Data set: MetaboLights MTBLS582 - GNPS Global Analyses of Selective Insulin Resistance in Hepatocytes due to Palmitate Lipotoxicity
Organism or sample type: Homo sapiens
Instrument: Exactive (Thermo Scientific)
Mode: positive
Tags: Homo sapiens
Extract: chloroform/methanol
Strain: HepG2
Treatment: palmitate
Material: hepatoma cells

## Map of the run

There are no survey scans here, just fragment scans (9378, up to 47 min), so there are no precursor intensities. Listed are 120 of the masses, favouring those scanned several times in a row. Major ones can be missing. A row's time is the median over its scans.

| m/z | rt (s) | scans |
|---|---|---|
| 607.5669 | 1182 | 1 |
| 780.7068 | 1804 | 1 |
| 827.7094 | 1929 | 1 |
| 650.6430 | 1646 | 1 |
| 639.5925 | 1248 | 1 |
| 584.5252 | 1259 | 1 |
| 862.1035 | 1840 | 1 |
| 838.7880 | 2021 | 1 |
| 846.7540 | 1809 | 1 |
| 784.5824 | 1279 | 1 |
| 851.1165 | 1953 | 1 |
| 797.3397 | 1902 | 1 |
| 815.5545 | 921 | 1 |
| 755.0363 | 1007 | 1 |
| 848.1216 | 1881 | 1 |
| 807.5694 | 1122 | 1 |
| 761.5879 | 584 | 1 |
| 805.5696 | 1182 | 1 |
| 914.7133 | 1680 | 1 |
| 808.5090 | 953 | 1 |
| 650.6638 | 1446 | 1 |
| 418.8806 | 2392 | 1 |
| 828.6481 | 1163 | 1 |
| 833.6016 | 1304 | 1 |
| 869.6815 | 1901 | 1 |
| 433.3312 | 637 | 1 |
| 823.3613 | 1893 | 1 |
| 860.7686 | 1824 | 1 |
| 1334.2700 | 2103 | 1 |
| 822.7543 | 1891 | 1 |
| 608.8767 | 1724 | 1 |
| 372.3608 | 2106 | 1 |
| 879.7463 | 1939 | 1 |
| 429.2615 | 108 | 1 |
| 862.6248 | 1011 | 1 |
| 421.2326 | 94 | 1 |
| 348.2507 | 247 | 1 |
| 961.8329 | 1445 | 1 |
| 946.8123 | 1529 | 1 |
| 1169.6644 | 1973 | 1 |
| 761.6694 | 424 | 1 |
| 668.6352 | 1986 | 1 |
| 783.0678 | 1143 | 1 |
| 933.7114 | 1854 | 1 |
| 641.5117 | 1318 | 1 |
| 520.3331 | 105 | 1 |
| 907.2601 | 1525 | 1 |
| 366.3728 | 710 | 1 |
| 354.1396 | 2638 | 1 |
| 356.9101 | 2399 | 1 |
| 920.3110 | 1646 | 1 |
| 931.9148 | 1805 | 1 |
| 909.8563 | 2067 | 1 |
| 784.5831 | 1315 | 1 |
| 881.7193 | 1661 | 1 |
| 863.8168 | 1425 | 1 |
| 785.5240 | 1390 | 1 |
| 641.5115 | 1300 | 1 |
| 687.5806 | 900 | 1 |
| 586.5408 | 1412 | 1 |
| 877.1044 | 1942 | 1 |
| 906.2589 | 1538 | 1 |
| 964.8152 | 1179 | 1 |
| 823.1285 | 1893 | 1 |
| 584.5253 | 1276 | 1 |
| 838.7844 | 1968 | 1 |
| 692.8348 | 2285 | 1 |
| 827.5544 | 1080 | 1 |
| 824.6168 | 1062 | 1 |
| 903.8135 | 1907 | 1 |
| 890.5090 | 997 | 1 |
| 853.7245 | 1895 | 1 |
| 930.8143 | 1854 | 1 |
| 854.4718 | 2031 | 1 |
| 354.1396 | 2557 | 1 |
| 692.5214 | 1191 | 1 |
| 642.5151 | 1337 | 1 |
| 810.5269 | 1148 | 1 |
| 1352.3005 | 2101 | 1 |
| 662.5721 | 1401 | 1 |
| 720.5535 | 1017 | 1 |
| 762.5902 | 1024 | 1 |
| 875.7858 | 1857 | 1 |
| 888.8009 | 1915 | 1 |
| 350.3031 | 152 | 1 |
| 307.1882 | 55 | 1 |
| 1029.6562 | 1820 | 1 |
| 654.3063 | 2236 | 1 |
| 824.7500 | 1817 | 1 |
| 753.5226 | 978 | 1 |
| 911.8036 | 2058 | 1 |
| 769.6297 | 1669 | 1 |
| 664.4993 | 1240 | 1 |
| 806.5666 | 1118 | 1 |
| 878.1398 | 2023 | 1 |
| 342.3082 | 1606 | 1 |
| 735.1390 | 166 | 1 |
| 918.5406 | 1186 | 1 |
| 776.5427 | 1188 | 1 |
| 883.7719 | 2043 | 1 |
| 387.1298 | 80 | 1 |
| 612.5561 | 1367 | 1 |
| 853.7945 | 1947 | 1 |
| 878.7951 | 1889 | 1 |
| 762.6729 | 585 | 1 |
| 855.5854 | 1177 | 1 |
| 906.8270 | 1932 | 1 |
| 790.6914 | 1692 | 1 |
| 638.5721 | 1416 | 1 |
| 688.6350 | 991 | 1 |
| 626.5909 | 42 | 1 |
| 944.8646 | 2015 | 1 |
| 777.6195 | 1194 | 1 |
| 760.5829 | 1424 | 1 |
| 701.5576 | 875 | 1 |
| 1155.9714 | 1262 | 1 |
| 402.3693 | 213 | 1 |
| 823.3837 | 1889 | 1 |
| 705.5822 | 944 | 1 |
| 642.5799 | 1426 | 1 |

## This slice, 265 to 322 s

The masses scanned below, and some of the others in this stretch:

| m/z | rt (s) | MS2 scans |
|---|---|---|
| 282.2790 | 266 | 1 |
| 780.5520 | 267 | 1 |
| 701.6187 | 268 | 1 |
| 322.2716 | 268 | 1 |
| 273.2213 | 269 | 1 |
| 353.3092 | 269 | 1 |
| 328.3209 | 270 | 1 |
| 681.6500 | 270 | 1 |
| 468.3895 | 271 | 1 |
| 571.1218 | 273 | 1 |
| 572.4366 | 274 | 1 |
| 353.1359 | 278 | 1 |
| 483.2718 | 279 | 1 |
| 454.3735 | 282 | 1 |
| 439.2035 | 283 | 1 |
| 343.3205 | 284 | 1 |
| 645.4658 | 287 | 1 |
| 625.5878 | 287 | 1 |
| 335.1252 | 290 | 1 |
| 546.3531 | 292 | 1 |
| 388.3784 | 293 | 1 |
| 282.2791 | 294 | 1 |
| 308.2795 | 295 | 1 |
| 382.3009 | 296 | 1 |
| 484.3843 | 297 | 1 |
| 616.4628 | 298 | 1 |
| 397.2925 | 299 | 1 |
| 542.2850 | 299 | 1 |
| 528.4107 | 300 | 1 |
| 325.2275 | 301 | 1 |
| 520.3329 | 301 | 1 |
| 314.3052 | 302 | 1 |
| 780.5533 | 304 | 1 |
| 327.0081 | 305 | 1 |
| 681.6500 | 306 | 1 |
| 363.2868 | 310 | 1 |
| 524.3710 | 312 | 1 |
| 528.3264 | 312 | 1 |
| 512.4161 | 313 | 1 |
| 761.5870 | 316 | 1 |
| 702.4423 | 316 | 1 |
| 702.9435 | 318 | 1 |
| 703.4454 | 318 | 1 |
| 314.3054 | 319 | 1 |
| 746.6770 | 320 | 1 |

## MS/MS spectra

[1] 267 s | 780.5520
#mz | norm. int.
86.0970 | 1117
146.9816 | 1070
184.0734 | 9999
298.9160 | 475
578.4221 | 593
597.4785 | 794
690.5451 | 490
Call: C44H79NO8P+; most likely C44H78NO8P as [M+H]+. No structure assigned. (p = 0.97). Class: Glycerophospholipids.
Assigned peaks: 578.4221 = C30H61NO7P+ | 184.0734 = C5H15NO4P+ | 86.0970 = C5H12N+

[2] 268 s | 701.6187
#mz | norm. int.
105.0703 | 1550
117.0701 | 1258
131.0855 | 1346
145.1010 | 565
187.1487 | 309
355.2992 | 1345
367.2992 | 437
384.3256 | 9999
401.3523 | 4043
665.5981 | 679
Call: Ion formula probably C44H81N2O4+. (p = 0.67). Class: Fatty Acyls.
Ranked candidates for C44H80N2O4 [M+H]+: CCCCCCC(O)CCCCCCCCCCC(=O)NCc1cccc(CNC(=O)CCCCCCCCCCC(O)CCCCCC)c1, p=0.33 | something else, p=0.67
Assigned peaks: 145.1010 = C11H13+ | 131.0855 = C10H11+ | 117.0701 = C9H9+ | 105.0703 = C8H9+

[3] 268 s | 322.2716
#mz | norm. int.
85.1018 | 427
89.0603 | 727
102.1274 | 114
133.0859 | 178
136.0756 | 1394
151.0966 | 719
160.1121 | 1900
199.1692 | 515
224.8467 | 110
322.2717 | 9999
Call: The ion is C18H37NNaO2+. Another ion of the same compound would help confirm this.

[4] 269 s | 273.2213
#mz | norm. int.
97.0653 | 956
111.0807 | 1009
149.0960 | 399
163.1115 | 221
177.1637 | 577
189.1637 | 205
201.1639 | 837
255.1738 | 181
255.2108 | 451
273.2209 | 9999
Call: The ion is C19H29O+. (p = 1.00).
Ranked candidates for C19H28O [M+H]+: CC1CC(=O)C=C2CCC3C(CCC4(C)CCCC34)C21, p=0.07 | CC1CCC2C1CCC1C2CC=C2CC(=O)CCC21C, p=0.07 | CC12CCCC1C1CC=C3C(=O)CCCC3(C)C1CC2, p=0.07 | CC1CCC2C3CC4=CC(=O)CCC4(C)C3CCC12C (in silico), p=0.03 | something else, p=0.76
Assigned peaks: 273.2209 = C19H29O+ (precursor) | 255.2108 = C19H27+ loss of H2O | 201.1639 = C15H21+ loss of C4H8O | 189.1637 = C14H21+ loss of C5H8O | 177.1637 = C13H21+ loss of C6H8O | 163.1115 = C11H15O+ | 149.0960 = C10H13O+ | 111.0807 = C7H11O+ | 97.0653 = C6H9O+

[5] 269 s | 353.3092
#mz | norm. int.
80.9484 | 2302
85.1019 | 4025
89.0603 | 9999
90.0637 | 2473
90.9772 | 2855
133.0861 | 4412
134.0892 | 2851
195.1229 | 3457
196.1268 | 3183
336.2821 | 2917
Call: By mass alone: 133.0861 C6H13O3+, 89.0603 C4H9O2+, 85.1019 C6H13+. No confident formula. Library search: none.

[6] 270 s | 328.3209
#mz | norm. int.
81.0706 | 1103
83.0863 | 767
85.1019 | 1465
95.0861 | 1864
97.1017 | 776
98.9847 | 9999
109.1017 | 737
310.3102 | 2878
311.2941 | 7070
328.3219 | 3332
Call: The ion is C20H42NO2+.

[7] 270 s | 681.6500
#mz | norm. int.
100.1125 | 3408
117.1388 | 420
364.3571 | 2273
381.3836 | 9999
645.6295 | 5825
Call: The ion is C42H85N2O4+.

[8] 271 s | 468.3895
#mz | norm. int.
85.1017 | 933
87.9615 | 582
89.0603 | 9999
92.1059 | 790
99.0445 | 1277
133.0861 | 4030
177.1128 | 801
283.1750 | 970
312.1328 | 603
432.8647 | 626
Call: C24H54NO7+; most likely C24H50O7 as [M+NH4]+. No structure assigned. (p = 0.81). Class: Organooxygen compounds.
Ranked candidates for C24H50O7 [M+NH4]+: Hexaethylene glycol monododecyl ether, CCCCCCCCCCCCOCCOCCOCCOCCOCCOCCO, p=0.20 | CCCCCCCCCCC(C)OCCOCCOCCOCCOCCOCCO (in silico), p=0.05 | something else, p=0.75
Assigned peaks: 99.0445 = C5H7O2+ | 85.1017 = C6H13+

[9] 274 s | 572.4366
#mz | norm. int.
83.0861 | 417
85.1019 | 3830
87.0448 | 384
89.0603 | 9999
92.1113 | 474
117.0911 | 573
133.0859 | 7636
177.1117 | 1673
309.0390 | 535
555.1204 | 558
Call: [M+NH4]+ of C28H58O10; a weak lead is CCCCCCCCCCOCCOCCOCCOCCOCCOCCOCCOCCOCCO or something close to it. (p = 0.52). Class: Organooxygen compounds.
Ranked candidates for C28H58O10 [M+NH4]+: CCCCCCCCCCOCCOCCOCCOCCOCCOCCOCCOCCOCCO, p=0.32 | CC(C)CCCCCCCOCCOCCOCCOCCOCCOCCOCCOCCOCCO, p=0.04 | something else, p=0.64
Assigned peaks: 133.0859 = C6H13O3+ | 117.0911 = C6H13O2+ | 89.0603 = C4H9O2+ | 85.1019 = C6H13+ | 83.0861 = C6H11+

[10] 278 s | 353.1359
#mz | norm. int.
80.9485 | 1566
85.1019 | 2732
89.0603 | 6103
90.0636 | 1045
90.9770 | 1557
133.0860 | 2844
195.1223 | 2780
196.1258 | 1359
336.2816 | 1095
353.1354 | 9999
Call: By mass alone: 133.0860 C6H13O3+, 89.0603 C4H9O2+, 85.1019 C6H13+. No confident formula. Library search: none.

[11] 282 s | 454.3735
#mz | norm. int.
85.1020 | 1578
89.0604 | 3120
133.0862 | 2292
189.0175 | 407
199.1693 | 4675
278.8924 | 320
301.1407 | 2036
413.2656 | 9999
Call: By mass alone: 133.0862 C6H13O3+, 89.0604 C4H9O2+, 85.1020 C6H13+. No confident formula. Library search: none.

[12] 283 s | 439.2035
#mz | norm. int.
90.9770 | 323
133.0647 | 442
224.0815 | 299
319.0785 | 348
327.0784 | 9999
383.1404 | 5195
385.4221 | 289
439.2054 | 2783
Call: [M+H]+ of C26H31O4P; a weak lead is bis(2-tert-butylphenyl) phenyl phosphate, CC(C)(C)c1ccccc1OP(=O)(Oc1ccccc1)Oc1ccccc1C(C)(C)C or something close to it. (p = 0.52).
Ranked candidates for C26H31O4P [M+H]+: bis(2-tert-butylphenyl) phenyl phosphate, CC(C)(C)c1ccccc1OP(=O)(Oc1ccccc1)Oc1ccccc1C(C)(C)C, p=0.18 | bis(4-tert-butylphenyl) phenyl phosphate, CC(C)(C)c1ccc(OP(=O)(Oc2ccccc2)Oc2ccc(C(C)(C)C)cc2)cc1, p=0.05 | bis(2-butan-2-ylphenyl) phenyl phosphate, CCC(C)c1ccccc1OP(=O)(Oc1ccccc1)Oc1ccccc1C(C)CC, p=0.04 | something else, p=0.73
Assigned peaks: 439.2054 = C26H32O4P+ (precursor) | 327.0784 = C18H16O4P+ | 133.0647 = C9H9O+

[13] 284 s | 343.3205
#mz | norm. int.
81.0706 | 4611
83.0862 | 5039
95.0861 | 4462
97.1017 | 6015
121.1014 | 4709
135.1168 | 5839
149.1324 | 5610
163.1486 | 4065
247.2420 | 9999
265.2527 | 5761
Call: C21H43O3+; most likely C21H42O3 as [M+H]+. No structure assigned. (p = 0.99). Class: Fatty Acyls.
Assigned peaks: 265.2527 = C18H33O+ | 163.1486 = C12H19+ | 149.1324 = C11H17+ | 135.1168 = C10H15+ | 121.1014 = C9H13+ | 97.1017 = C7H13+ | 95.0861 = C7H11+ | 83.0862 = C6H11+ | 81.0706 = C6H9+

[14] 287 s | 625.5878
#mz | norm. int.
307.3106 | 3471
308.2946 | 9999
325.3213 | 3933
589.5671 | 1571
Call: The ion is C38H77N2O4+.

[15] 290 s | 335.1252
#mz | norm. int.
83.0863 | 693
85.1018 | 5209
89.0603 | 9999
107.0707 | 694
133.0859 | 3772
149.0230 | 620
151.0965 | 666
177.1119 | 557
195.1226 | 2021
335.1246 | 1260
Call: [M+Na]+ of C19H20O4; a weak lead is c1cc(OCC2CO2)ccc1Cc1ccc(OCC2CO2)cc1 or something close to it. Another ion of the same compound would help confirm this. (p = 0.52).
Assigned peaks: 335.1246 = C19H20NaO4+ (precursor) | 149.0230 = C8H5O3+ | 107.0707 = C4H11O3+ | 85.1018 = C6H13+ | 83.0863 = C6H11+

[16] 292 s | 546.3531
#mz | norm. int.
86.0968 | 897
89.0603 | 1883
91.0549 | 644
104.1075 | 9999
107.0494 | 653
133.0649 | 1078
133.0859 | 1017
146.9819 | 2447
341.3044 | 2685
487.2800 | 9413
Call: LPC 18:0, C26H54NO7P, [M+Na]+ (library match). Belongs to lysophosphatidylcholine.
Assigned peaks: 487.2800 = C23H45NaO7P+ loss of C3H9N | 146.9819 = C2H5NaO4P+ | 104.1075 = C5H14NO+ | 86.0968 = C5H12N+

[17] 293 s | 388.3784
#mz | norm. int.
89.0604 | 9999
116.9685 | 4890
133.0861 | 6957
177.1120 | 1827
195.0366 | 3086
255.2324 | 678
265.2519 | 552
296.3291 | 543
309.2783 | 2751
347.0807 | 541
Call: By mass alone: 133.0861 C6H13O3+, 89.0604 C4H9O2+. No confident formula. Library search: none.

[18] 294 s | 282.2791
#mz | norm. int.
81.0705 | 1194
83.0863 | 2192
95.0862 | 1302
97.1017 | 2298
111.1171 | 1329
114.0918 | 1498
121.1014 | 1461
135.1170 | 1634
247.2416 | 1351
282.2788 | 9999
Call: Tentatively the lipid FA 18:1 amide (C18H35NO, [M+H]+). (p = 0.51).
Assigned peaks: 282.2788 = C18H36NO+ (precursor) | 135.1170 = C10H15+ | 121.1014 = C9H13+ | 114.0918 = C6H12NO+ | 111.1171 = C8H15+ | 97.1017 = C7H13+ | 95.0862 = C7H11+ | 83.0863 = C6H11+ | 81.0705 = C6H9+

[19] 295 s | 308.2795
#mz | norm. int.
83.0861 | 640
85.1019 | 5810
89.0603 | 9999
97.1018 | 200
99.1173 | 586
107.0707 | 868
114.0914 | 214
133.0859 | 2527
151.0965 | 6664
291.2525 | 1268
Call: [M+NH4]+ of C16H34O4; a weak lead is 2-[2-(2-decoxyethoxy)ethoxy]ethanol, CCCCCCCCCCOCCOCCOCCO or something close to it. (p = 0.52). Class: Organooxygen compounds.
Ranked candidates for C16H34O4 [M+NH4]+: 2-[2-(2-decoxyethoxy)ethoxy]ethanol, CCCCCCCCCCOCCOCCOCCO, p=0.44 | 2-[2-[2-(8-methylnonoxy)ethoxy]ethoxy]ethanol, CC(C)CCCCCCCOCCOCCOCCO, p=0.11 | something else, p=0.45
Assigned peaks: 151.0965 = C6H15O4+ | 107.0707 = C4H11O3+ | 99.1173 = C7H15+ | 85.1019 = C6H13+ | 83.0861 = C6H11+

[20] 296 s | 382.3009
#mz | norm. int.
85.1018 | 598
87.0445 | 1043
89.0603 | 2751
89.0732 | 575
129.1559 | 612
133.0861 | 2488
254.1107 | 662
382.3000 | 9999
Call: By mass alone: 133.0861 C6H13O3+, 89.0603 C4H9O2+, 87.0445 C4H7O2+, 85.1018 C6H13+. No confident formula. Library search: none.

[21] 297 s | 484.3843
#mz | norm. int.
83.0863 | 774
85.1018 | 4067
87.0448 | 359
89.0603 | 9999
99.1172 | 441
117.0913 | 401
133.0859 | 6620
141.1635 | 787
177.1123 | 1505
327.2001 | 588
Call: [M+NH4]+ of C24H50O8; a weak lead is CCCCCCCCCCOCCOCCOCCOCCOCCOCCOCCO or something close to it. (p = 0.54). Class: Organooxygen compounds.
Assigned peaks: 177.1123 = C8H17O4+ | 141.1635 = C10H21+ | 133.0859 = C6H13O3+ | 117.0913 = C6H13O2+ | 99.1172 = C7H15+ | 89.0603 = C4H9O2+ | 85.1018 = C6H13+ | 83.0863 = C6H11+

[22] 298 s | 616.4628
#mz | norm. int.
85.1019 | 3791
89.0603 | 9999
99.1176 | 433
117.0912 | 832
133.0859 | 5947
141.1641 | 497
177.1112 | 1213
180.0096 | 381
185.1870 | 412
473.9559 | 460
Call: [M+NH4]+ of C30H62O11; a weak lead is CCCCCCCCCCOCCOCCOCCOCCOCCOCCOCCOCCOCCOCCO or something close to it. (p = 0.52). Class: Organooxygen compounds.
Ranked candidates for C30H62O11 [M+NH4]+: CCCCCCCCCCOCCOCCOCCOCCOCCOCCOCCOCCOCCOCCO, p=0.37 | something else, p=0.63
Assigned peaks: 141.1641 = C10H21+ | 133.0859 = C6H13O3+ | 117.0912 = C6H13O2+ | 99.1176 = C7H15+ | 89.0603 = C4H9O2+ | 85.1019 = C6H13+

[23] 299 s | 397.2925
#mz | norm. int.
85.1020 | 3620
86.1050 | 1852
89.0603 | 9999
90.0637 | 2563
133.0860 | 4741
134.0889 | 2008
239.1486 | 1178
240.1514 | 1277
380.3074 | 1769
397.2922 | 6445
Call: By mass alone: 133.0860 C6H13O3+, 89.0603 C4H9O2+, 85.1020 C6H13+. No confident formula. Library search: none.

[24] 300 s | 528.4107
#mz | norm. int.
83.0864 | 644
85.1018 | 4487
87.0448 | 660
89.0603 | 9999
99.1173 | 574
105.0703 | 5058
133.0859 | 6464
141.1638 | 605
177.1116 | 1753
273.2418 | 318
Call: C26H58NO9+; most likely C26H54O9 as [M+NH4]+. No structure assigned. (p = 0.87). Class: Organooxygen compounds.
Ranked candidates for C26H54O9 [M+NH4]+: CCCCCCCCCCOCCOCCOCCOCCOCCOCCOCCOCCO, p=0.50 | CC(C)CCCCCCCOCCOCCOCCOCCOCCOCCOCCOCCO, p=0.04 | something else, p=0.46
Assigned peaks: 141.1638 = C10H21+ | 133.0859 = C6H13O3+ | 105.0703 = C8H9+ | 99.1173 = C7H15+ | 89.0603 = C4H9O2+ | 87.0448 = C4H7O2+ | 85.1018 = C6H13+ | 83.0864 = C6H11+

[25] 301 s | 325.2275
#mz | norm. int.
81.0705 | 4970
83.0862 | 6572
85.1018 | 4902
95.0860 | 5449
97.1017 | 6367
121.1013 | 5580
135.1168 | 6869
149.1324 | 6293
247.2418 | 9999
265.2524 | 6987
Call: The ion is C21H29N2O+. (p = 0.93).
Assigned peaks: 149.1324 = C11H17+ | 135.1168 = C10H15+ | 121.1013 = C9H13+ | 97.1017 = C7H13+ | 95.0860 = C7H11+ | 85.1018 = C6H13+ | 83.0862 = C6H11+ | 81.0705 = C6H9+

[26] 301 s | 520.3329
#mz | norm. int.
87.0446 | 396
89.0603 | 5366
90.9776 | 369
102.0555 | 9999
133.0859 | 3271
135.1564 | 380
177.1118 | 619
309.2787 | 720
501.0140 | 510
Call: Ion formula probably C22H50NO12+. (p = 0.85). Class: Organooxygen compounds.
Assigned peaks: 133.0859 = C6H13O3+ | 89.0603 = C4H9O2+

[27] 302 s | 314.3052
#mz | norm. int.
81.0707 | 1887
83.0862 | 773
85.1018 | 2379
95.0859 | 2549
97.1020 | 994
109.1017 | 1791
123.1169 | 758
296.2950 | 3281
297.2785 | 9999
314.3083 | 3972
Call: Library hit: Heptadecanoyl Ethanolamide; C19H39NO2; [M+H]+; CCCCCCCCCCCCCCCCC(=O)NCCO. Lipid shorthand: NAE 17:0. Chain, branch and double-bond positions are not determined. Class: Organic nitrogen compounds / Organonitrogen compounds.
Assigned peaks: 314.3083 = C19H40NO2+ (precursor) | 296.2950 = C19H38NO+ loss of H2O | 123.1169 = C9H15+ | 109.1017 = C8H13+ | 97.1020 = C7H13+ | 95.0859 = C7H11+ | 85.1018 = C6H13+ | 83.0862 = C6H11+ | 81.0707 = C6H9+

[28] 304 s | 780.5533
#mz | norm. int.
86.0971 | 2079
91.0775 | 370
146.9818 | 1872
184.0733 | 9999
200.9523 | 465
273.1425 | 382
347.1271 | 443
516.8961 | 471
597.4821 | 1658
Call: Probably PC 36:5, C44H78NO8P, as [M+H]+. (p = 0.81).
Assigned peaks: 347.1271 = C15H24O7P+ | 184.0733 = C5H15NO4P+ | 86.0971 = C5H12N+

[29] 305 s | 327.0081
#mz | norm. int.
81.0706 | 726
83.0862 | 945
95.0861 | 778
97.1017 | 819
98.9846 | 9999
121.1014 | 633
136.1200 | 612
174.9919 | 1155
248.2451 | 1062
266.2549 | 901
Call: Ion formula probably C9H19Cl3O4P+. (p = 0.58). Class: Organic phosphoric acids and derivatives.
Assigned peaks: 174.9919 = C3H9ClO4P+ | 121.1014 = C9H13+ | 97.1017 = C7H13+ | 95.0861 = C7H11+ | 83.0862 = C6H11+ | 81.0706 = C6H9+

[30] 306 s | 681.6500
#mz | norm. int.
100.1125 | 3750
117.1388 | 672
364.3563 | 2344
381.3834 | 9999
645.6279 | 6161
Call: By mass alone: 117.1388 C6H17N2+, 100.1125 C6H14N+. No confident formula. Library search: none.

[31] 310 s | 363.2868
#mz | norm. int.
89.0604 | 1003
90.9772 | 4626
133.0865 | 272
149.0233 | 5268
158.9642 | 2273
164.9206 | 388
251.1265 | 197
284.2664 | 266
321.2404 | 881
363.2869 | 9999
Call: Mass differences fit C3H6 to 321.2404. By mass alone: 133.0865 C6H13O3+, 89.0604 C4H9O2+. No confident formula. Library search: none.

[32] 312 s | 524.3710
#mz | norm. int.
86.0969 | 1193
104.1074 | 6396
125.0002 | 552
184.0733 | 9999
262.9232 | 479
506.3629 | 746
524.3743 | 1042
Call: LPC 18:0, C26H54NO7P, [M+H]+; lysophosphatidylcholine by its class-specific fragments.
Assigned peaks: 524.3743 = C26H55NO7P+ (precursor) | 506.3629 = C26H53NO6P+ loss of H2O | 184.0733 = C5H15NO4P+ | 125.0002 = C2H6O4P+ | 104.1074 = C5H14NO+ | 86.0969 = C5H12N+

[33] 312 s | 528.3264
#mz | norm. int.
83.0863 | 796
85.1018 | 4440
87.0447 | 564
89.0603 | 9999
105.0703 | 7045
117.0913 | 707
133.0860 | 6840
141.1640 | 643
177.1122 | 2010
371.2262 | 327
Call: By mass alone: 141.1640 C10H21+, 117.0913 C6H13O2+, 105.0703 C8H9+, 89.0603 C4H9O2+, 87.0447 C4H7O2+, 85.1018 C6H13+, 83.0863 C6H11+. No confident formula. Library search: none.

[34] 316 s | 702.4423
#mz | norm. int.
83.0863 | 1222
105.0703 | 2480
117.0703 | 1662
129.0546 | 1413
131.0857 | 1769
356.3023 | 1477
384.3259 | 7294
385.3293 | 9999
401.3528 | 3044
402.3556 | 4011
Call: By mass alone: 131.0857 C10H11+, 117.0703 C9H9+, 105.0703 C8H9+, 83.0863 C6H11+. No confident formula. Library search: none.

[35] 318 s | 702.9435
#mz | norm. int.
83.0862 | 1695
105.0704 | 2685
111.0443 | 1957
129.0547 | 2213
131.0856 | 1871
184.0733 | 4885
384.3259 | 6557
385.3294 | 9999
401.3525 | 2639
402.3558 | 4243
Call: By mass alone: 131.0856 C10H11+, 129.0547 C6H9O3+, 111.0443 C6H7O2+, 105.0704 C8H9+, 83.0862 C6H11+. No confident formula. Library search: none.

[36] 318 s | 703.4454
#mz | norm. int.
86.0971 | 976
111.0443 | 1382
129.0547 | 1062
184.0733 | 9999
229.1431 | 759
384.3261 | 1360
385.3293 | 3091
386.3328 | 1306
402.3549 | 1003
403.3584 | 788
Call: By mass alone: 129.0547 C6H9O3+, 111.0443 C6H7O2+, 86.0971 C5H12N+. No confident formula. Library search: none.

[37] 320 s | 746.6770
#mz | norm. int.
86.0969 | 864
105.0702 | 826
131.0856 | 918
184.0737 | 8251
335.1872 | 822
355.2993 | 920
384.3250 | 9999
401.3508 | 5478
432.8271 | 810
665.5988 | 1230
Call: By mass alone: 131.0856 C10H11+, 105.0702 C8H9+, 86.0969 C5H12N+. No confident formula. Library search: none.

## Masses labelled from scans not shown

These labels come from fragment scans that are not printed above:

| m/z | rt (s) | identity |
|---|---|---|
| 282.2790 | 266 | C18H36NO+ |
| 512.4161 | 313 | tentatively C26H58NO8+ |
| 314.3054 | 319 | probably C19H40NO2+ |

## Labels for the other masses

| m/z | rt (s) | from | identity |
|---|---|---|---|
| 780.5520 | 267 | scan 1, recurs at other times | probably C44H78NO8P [M+H]+ (perhaps background, or a peak's tail) |
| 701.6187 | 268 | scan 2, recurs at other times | tentatively C44H81N2O4+ (perhaps background, or a peak's tail) |
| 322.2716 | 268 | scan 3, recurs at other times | probably C18H37NNaO2+ (perhaps background, or a peak's tail) |
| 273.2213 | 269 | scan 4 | C19H29O+ |
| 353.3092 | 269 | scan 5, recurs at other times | unlabelled (perhaps background, or a peak's tail) |
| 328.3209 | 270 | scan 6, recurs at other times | probably C20H42NO2+ (perhaps background, or a peak's tail) |
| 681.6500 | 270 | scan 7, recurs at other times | probably C42H85N2O4+ (perhaps background, or a peak's tail) |
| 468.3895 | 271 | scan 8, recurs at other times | probably C24H50O7 [M+NH4]+ (perhaps background, or a peak's tail) |
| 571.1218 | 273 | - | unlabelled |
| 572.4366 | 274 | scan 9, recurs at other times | tentatively CCCCCCCCCCOCCOCCOCCOCCOCCOCCOCCOCCOCCO or an isomer, C28H58O10 [M+NH4]+, usually a lab contaminant (perhaps background, or a peak's tail) |
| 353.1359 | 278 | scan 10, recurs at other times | unlabelled (perhaps background, or a peak's tail) |
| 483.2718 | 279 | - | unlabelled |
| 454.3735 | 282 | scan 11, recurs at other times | unlabelled (perhaps background, or a peak's tail) |
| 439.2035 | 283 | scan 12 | tentatively bis(2-tert-butylphenyl) phenyl phosphate or an isomer, C26H31O4P [M+H]+, usually a lab contaminant |
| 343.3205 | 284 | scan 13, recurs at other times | probably C21H42O3 [M+H]+ (perhaps background, or a peak's tail) |
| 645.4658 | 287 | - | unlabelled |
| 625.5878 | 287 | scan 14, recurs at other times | probably C38H77N2O4+ (perhaps background, or a peak's tail) |
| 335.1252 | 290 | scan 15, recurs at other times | tentatively c1cc(OCC2CO2)ccc1Cc1ccc(OCC2CO2)cc1 or an isomer, C19H20O4 [M+Na]+, usually a lab contaminant (perhaps background, or a peak's tail) |
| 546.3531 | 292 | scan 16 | putatively LPC 18:0, C26H54NO7P [M+Na]+ |
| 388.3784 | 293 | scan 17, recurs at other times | unlabelled (perhaps background, or a peak's tail) |
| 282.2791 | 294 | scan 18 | tentatively FA 18:1 amide, C18H35NO [M+H]+, usually a lab contaminant |
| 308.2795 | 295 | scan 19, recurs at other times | tentatively 2-[2-(2-decoxyethoxy)ethoxy]ethanol or an isomer, C16H34O4 [M+NH4]+, usually a lab contaminant (perhaps background, or a peak's tail) |
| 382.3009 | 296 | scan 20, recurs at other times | unlabelled (perhaps background, or a peak's tail) |
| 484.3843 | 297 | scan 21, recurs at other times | tentatively CCCCCCCCCCOCCOCCOCCOCCOCCOCCOCCO or an isomer, C24H50O8 [M+NH4]+, usually a lab contaminant (perhaps background, or a peak's tail) |
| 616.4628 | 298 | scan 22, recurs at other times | tentatively CCCCCCCCCCOCCOCCOCCOCCOCCOCCOCCOCCOCCOCCO or an isomer, C30H62O11 [M+NH4]+, usually a lab contaminant (perhaps background, or a peak's tail) |
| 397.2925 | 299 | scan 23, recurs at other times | unlabelled (perhaps background, or a peak's tail) |
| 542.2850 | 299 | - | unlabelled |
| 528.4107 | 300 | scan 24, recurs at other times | probably C26H54O9 [M+NH4]+ (perhaps background, or a peak's tail) |
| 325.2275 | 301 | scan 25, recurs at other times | C21H29N2O+ (perhaps background, or a peak's tail) |
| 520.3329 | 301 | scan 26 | tentatively C22H50NO12+ |
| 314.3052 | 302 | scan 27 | putatively Heptadecanoyl Ethanolamide or an isomer, C19H39NO2 [M+H]+ |
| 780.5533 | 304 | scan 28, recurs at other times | likely PC 36:5, C44H78NO8P [M+H]+ (perhaps background, or a peak's tail) |
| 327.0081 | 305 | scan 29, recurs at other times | tentatively C9H19Cl3O4P+ (perhaps background, or a peak's tail) |
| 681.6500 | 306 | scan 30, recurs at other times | unlabelled (perhaps background, or a peak's tail) |
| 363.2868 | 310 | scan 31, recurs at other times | unlabelled (perhaps background, or a peak's tail) |
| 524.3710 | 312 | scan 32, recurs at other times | LPC 18:0, C26H54NO7P [M+H]+ (perhaps background, or a peak's tail) |
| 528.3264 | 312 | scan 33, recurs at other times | unlabelled (perhaps background, or a peak's tail) |
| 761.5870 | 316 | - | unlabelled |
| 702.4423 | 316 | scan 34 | unlabelled |
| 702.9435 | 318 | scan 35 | unlabelled |
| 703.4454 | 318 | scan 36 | unlabelled |
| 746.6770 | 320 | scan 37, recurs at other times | unlabelled (perhaps background, or a peak's tail) |